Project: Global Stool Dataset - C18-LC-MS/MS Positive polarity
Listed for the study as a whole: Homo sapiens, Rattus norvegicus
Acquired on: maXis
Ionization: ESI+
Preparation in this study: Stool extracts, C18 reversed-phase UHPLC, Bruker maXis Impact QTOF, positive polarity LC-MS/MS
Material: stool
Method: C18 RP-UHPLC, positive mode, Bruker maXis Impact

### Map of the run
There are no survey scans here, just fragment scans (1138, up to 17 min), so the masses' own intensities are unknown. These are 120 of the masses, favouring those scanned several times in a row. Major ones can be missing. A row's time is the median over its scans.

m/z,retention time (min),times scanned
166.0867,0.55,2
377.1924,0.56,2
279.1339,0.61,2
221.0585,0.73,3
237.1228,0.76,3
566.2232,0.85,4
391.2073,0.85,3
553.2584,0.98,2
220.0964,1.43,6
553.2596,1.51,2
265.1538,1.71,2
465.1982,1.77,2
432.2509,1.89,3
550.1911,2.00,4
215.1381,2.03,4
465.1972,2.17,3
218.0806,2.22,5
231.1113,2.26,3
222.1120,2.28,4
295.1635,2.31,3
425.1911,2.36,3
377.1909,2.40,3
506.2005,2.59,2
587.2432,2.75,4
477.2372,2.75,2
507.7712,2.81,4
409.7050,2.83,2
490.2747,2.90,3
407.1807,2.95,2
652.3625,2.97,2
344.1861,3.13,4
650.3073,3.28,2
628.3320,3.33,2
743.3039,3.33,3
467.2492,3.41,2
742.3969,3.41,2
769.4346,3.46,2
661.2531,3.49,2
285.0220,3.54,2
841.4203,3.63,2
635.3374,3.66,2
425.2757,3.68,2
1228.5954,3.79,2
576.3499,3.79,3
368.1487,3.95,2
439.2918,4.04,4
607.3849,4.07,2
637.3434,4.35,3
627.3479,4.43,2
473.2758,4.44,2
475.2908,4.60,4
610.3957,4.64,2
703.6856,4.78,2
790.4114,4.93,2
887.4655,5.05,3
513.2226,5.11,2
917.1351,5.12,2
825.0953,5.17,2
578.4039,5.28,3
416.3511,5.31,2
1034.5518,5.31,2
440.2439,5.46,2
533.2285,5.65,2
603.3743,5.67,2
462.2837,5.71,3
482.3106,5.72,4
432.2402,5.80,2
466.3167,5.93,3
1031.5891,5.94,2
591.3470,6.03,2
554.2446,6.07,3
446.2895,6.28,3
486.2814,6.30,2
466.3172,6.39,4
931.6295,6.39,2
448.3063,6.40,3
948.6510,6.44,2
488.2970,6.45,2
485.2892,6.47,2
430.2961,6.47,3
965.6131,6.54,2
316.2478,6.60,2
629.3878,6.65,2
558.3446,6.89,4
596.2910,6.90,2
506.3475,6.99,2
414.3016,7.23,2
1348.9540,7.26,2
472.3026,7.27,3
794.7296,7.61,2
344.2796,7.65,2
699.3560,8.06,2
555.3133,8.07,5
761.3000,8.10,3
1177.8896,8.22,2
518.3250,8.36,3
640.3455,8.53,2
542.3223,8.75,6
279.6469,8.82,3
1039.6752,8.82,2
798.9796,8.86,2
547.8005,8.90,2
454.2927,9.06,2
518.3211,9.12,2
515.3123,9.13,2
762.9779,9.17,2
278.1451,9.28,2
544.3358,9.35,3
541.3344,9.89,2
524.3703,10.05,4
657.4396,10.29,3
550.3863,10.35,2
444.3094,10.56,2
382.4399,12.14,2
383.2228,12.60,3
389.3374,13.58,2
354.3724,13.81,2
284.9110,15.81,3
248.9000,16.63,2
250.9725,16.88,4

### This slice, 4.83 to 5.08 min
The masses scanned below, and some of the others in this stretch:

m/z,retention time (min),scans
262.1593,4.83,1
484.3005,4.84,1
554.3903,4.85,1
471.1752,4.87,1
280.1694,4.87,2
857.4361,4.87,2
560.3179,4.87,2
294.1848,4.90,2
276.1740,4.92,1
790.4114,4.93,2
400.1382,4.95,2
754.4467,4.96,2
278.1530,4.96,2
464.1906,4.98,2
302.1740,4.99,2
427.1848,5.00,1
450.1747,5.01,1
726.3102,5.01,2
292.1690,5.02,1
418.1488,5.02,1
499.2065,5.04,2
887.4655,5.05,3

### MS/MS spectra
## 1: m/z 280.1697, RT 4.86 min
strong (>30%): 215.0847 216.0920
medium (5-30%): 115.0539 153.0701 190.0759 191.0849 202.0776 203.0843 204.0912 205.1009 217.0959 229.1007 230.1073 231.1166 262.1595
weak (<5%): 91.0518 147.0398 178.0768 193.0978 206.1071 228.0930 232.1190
Ion formula C19H22NO+; adduct and structure open. Likely class: Dibenzocycloheptenes.
Peak formulas, by exact mass:
  262.1595 C19H20N+ (H2O lost)
  231.1166 C18H15+
  216.0920 C17H12+•
  205.1009 C16H13+ (C3H9NO lost)
  203.0843 C16H11+
  191.0849 C15H11+ (C4H11NO lost)
  153.0701 C12H9+ (C7H13NO lost)
  115.0539 C9H7+ (C10H15NO lost)

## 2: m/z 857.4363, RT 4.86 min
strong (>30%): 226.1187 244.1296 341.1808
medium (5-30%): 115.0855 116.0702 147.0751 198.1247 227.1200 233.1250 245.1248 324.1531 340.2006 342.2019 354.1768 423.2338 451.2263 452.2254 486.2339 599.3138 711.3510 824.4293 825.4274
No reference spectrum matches. Formula: undetermined. By mass alone: 147.0751 C5H11N2O3+, 116.0702 C5H10NO2+, 115.0855 C5H11N2O+.

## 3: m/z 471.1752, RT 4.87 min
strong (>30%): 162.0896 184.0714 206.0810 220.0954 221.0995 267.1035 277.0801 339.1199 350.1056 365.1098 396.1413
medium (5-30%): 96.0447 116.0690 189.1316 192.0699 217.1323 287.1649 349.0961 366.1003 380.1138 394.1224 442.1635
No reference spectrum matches. Formula: undetermined. Precursor loses C2H5NO2 to 396.1413, C3H9NO2 to 380.1138. By mass alone: 96.0447 C5H6NO+.

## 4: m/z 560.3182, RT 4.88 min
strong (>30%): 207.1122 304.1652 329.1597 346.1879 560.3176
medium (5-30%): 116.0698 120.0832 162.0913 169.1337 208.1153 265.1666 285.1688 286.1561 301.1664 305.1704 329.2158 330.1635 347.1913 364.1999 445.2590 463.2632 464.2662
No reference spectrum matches. Formula: undetermined. By mass alone: 116.0698 C5H10NO2+.

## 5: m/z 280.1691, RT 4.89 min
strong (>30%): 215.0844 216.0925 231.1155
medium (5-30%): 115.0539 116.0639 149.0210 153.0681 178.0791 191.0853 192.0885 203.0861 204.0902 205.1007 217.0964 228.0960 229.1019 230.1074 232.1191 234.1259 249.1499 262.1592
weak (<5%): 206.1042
Ion formula C19H22NO+; adduct and structure open.
Peak formulas, by exact mass:
  262.1592 C19H20N+ (H2O lost)
  234.1259 C17H16N+ (C2H6O lost)
  231.1155 C18H15+
  230.1074 C18H14+•
  216.0925 C17H12+•
  205.1007 C16H13+ (C3H9NO lost)
  203.0861 C16H11+
  191.0853 C15H11+ (C4H11NO lost)
  115.0539 C9H7+ (C10H15NO lost)

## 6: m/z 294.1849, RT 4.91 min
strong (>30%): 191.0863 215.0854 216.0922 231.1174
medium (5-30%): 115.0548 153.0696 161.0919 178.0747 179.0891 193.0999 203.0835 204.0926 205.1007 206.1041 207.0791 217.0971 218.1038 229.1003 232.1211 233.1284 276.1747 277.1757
Tentatively E-10-Hydroxyamitriptyline, CN(C)CCC=C1c2ccccc2CC(O)c2ccccc21 or a related isomer (C20H23NO, [M+H]+). Likely class: Dibenzocycloheptenes.
Peak formulas, by exact mass:
  276.1747 C20H22N+ (H2O lost)
  231.1174 C18H15+
  216.0922 C17H12+•
  207.0791 C15H11O+ (C5H13N lost)
  205.1007 C16H13+ (C4H11NO lost)
  193.0999 C15H13+ (C5H11NO lost)
  191.0863 C15H11+ (C5H13NO lost)
  153.0696 C12H9+ (C8H15NO lost)
  115.0548 C9H7+ (C11H17NO lost)
Structure candidates for C20H23NO [M+H]+, most likely first:
  28% E-10-Hydroxyamitriptyline, CN(C)CCC=C1c2ccccc2CC(O)c2ccccc21
  9% CN(C)CCCC1(O)C=c2ccccc2=Cc2ccccc21
  5% CN(C)CCCC1(O)c2ccccc2C=Cc2ccccc21
  58% not listed

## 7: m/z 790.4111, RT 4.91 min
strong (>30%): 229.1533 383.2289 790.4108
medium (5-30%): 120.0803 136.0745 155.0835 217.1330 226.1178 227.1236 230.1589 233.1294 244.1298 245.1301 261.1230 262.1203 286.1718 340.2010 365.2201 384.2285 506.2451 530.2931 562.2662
Tentatively CCC(C)C(NC(=O)C1CCCN1C(=O)CNC(=O)C1CCCN1C(=O)C(Cc1ccccc1)NC(=O)C1CCCN1C(=O)C(N)Cc1ccc(O)cc1)C(=O)O or a related isomer (C41H55N7O9, [M+H]+).
Peak formulas, by exact mass:
  790.4108 C41H56N7O9+ precursor
  562.2662 C30H36N5O6+
  340.2010 C20H26N3O2+
  286.1718 C8H24N5O6+
  261.1230 C14H17N2O3+
  245.1301 C19H17+
  233.1294 C13H17N2O2+
  229.1533 C11H21N2O3+
  226.1178 C10H16N3O3+
  217.1330 C13H17N2O+
  136.0745 C8H10NO+
  120.0803 C8H10N+

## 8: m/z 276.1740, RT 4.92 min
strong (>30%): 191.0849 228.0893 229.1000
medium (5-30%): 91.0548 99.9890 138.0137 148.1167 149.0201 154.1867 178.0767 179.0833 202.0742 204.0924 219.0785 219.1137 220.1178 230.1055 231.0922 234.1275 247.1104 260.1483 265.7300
Likely formula C20H21N ([M+H]+, ion C20H22N+). Some main peaks are unassigned, so the spectrum may be mixed.

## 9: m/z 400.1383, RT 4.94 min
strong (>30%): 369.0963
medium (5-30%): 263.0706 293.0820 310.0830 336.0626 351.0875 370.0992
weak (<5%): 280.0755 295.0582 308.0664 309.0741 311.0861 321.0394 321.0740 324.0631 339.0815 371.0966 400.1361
Reads as iron adduct ion (FeC14H32O9+).

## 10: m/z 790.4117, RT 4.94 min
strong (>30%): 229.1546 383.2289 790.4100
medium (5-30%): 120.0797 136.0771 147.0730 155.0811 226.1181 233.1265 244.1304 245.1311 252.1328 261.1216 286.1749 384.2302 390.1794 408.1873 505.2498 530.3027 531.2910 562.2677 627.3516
Likely CCC(C)C(NC(=O)C1CCCN1C(=O)CNC(=O)C1CCCN1C(=O)C(Cc1ccccc1)NC(=O)C1CCCN1C(=O)C(N)Cc1ccc(O)cc1)C(=O)O or a close isomer (C41H55N7O9, [M+H]+).
Peak formulas, by exact mass:
  790.4100 C41H56N7O9+ precursor
  562.2677 C30H36N5O6+
  408.1873 C18H26N5O6+
  390.1794 C23H24N3O3+
  252.1328 C12H18N3O3+
  245.1311 C19H17+
  229.1546 C11H21N2O3+
  226.1181 C10H16N3O3+
  155.0811 C7H11N2O2+
  120.0797 C8H10N+

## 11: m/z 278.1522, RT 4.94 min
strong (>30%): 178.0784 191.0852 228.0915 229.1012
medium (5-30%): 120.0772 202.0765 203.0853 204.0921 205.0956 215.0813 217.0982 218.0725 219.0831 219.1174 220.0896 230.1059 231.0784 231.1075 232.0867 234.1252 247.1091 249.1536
Ion formula C19H20NO+; adduct and structure open.
Peak formulas, by exact mass:
  232.0867 C17H12O+•
  229.1012 C18H13+
  228.0915 C18H12+•
  219.1174 C17H15+ (C2H5NO lost)
  204.0921 C16H12+•
  203.0853 C16H11+ (C3H9NO lost)
  202.0765 C16H10+•
  191.0852 C15H11+ (C4H9NO lost)
  178.0784 C14H10+•

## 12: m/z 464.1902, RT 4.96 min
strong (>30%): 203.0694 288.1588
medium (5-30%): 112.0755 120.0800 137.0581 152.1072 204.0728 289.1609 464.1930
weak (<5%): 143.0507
Likely formula C23H29NO9 ([M+H]+, ion C23H30NO9+).
Peak formulas, by exact mass:
  464.1930 C23H30NO9+ precursor
  288.1588 C17H22NO3+ (C6H8O6 lost)
  203.0694 C12H11O3+
  152.1072 C9H14NO+
  120.0800 C8H10N+
  112.0755 C6H10NO+
Structure candidates for C23H29NO9 [M+H]+, most likely first:
  21% COc1cc(C=CC=CC(=O)N2CCCCC2)ccc1OC1OC(C(=O)O)C(O)C(O)C1O (in silico)
  3% COc1ccc(C=CC=CC(=O)N2CCCCC2)cc1OC1OC(C(=O)O)C(O)C(O)C1O (in silico)
  76% not listed

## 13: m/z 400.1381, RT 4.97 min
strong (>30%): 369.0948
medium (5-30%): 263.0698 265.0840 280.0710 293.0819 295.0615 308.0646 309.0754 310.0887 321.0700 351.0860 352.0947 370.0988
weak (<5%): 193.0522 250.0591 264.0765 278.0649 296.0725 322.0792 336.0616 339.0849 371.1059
Reads as iron adduct ion (FeC14H32O9+).

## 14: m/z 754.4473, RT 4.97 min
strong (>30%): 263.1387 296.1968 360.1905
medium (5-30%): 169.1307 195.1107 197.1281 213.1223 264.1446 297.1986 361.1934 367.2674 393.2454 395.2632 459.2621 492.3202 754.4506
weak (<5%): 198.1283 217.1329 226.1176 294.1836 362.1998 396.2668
Likely formula C39H59N7O8 ([M+H]+, ion C39H60N7O8+). Likely class: Polypeptides.
Peak formulas, by exact mass:
  754.4506 C39H60N7O8+ precursor
  362.1998 C9H28N7O8+
  296.1968 C15H26N3O3+
  294.1836 C20H24NO+
  263.1387 C14H19N2O3+
  226.1176 C10H16N3O3+
  213.1223 C10H17N2O3+
  198.1283 C14H16N+
  197.1281 C10H17N2O2+
Structure candidates for C39H59N7O8 [M+H]+, most likely first:
  12% CC(C)C(N)C(=O)N1CCCC1C(=O)NC(C(=O)NC(C(=O)N1CCCC1C(=O)N1CCCC1C(=O)NC(Cc1ccccc1)C(=O)O)C(C)C)C(C)C (in silico)
  88% not listed

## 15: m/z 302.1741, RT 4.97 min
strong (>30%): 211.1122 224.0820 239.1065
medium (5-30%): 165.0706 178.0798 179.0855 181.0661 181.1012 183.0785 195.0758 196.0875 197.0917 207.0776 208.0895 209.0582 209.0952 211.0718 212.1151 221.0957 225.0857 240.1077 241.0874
Ion formula C18H24NO3+; adduct and structure open.
Peak formulas, by exact mass:
  239.1065 C16H15O2+
  224.0820 C15H12O2+•
  221.0957 C16H13O+
  211.1122 C15H15O+ (C3H9NO2 lost)
  209.0952 C15H13O+
  196.0875 C14H12O+•
  181.1012 C14H13+ (C4H11NO3 lost)
  165.0706 C13H9+

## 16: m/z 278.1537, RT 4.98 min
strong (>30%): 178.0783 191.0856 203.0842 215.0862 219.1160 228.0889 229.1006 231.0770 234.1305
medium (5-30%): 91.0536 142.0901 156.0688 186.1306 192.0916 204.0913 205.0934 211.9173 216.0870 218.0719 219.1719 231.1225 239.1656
Tentative composition C19H20NO+.

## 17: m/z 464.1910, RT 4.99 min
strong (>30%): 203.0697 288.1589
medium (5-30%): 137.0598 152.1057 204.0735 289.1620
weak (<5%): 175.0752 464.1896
Likely formula C23H29NO9 ([M+H]+, ion C23H30NO9+).
Peak formulas, by exact mass:
  464.1896 C23H30NO9+ precursor
  288.1589 C17H22NO3+ (C6H8O6 lost)
  203.0697 C12H11O3+
  175.0752 C11H11O2+
  152.1057 C9H14NO+
  137.0598 C8H9O2+
Structure candidates for C23H29NO9 [M+H]+, most likely first:
  21% COc1cc(C=CC=CC(=O)N2CCCCC2)ccc1OC1OC(C(=O)O)C(O)C(O)C1O (in silico)
  3% COc1ccc(C=CC=CC(=O)N2CCCCC2)cc1OC1OC(C(=O)O)C(O)C(O)C1O (in silico)
  76% not listed

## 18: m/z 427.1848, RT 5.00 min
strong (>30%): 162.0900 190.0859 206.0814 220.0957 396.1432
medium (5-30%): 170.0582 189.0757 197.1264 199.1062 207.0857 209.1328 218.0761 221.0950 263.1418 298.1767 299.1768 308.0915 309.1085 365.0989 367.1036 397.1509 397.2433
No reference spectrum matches. Formula: undetermined. Precursor loses CH5N to 396.1432.

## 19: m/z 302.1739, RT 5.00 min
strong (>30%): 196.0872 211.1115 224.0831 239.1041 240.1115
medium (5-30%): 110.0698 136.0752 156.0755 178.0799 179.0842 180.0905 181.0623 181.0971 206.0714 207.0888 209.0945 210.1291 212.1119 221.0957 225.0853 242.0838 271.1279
Tentative composition C18H24NO3+. Some main peaks are unassigned, so the spectrum may be mixed.

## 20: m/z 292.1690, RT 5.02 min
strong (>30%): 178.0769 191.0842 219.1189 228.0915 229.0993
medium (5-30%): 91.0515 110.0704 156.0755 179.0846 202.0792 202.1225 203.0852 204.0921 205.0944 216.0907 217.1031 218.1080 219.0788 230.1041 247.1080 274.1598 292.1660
Ion formula C20H22NO+; adduct and structure open.
Peak formulas, by exact mass:
  292.1660 C20H22NO+ precursor
  274.1598 C20H20N+ (H2O lost)
  229.0993 C18H13+
  228.0915 C18H12+•
  219.0788 C16H11O+ (C4H11N lost)
  204.0921 C16H12+•
  203.0852 C16H11+ (C4H11NO lost)
  202.1225 C13H16NO+ (C7H6 lost)
  191.0842 C15H11+ (C5H11NO lost)
  179.0846 C14H11+ (C6H11NO lost)
  178.0769 C14H10+•

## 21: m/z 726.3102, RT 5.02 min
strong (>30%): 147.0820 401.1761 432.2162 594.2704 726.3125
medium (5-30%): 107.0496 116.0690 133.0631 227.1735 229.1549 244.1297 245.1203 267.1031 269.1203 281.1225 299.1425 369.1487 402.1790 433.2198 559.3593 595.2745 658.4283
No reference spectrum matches. Formula: undetermined. Precursor loses C5H8O4 to 594.2704. By mass alone: 107.0496 C7H7O+.

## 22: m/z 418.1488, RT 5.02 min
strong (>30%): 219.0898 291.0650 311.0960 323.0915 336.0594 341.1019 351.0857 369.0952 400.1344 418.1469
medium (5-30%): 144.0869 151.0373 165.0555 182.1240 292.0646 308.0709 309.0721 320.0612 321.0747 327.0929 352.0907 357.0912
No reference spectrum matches. Tentative formulas, best first: C19H25NNaO8+ 0.22.

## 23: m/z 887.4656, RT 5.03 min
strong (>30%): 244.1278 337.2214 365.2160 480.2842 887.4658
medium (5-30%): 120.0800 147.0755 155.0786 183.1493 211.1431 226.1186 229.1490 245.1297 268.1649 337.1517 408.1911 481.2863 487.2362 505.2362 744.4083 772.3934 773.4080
Tentative composition C46H63N8O10+.
Peak formulas, by exact mass:
  887.4658 C46H63N8O10+ precursor
  772.3934 C42H54N5O9+ (C4H9N3O lost)
  268.1649 C13H22N3O3+
  244.1278 C10H18N3O4+
  226.1186 C10H16N3O3+
  211.1431 C11H19N2O2+
  183.1493 C10H19N2O+
  147.0755 C5H11N2O3+
  120.0800 C8H10N+
Structure candidates for C46H62N8O10 [M+H]+, most likely first:
  21% CCC(C)C(NC(=O)C1CCCN1C(=O)CNC(=O)C1CCCN1C(=O)C(Cc1ccccc1)NC(=O)C1CCCN1C(=O)C(N)Cc1ccc(O)cc1)C(=O)N1CCCC1C(=O)O
  79% not listed

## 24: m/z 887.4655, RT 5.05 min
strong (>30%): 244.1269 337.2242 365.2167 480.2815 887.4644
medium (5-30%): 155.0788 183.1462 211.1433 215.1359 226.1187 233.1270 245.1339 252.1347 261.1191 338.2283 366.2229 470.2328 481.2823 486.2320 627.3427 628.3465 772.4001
Likely formula C46H62N8O10 ([M+H]+, ion C46H63N8O10+).
Peak formulas, by exact mass:
  887.4644 C46H63N8O10+ precursor
  252.1347 C12H18N3O3+
  245.1339 C8H17N6O3+
  226.1187 C10H16N3O3+
  211.1433 C11H19N2O2+

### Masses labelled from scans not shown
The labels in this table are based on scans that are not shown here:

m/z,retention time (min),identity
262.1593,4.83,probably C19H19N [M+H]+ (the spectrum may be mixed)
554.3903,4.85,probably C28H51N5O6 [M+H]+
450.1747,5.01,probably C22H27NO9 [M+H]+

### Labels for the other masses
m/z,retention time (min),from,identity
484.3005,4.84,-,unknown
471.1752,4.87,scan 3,unknown
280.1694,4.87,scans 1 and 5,C19H22NO+
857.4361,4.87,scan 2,unknown
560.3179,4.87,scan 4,unknown
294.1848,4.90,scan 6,"tentatively E-10-Hydroxyamitriptyline or an isomer, C20H23NO [M+H]+"
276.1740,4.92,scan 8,probably C20H21N [M+H]+ (the spectrum may be mixed)
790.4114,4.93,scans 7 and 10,"likely CCC(C)C(NC(=O)C1CCCN1C(=O)CNC(=O)C1CCCN1C(=O)C(Cc1ccccc1)NC(=O)C1CCCN1C(=O)C(N)Cc1ccc(O)cc1)C(=O)O or an isomer, C41H55N7O9 [M+H]+"
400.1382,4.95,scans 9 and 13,probably an iron adduct ion
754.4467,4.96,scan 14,probably C39H59N7O8 [M+H]+
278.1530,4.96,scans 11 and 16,C19H20NO+
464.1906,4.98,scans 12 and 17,probably C23H29NO9 [M+H]+
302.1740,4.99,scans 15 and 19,C18H24NO3+
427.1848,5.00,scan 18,unknown
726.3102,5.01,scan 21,unknown
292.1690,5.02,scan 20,C20H22NO+
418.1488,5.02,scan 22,unknown
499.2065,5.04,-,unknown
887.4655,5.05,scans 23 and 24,probably C46H62N8O10 [M+H]+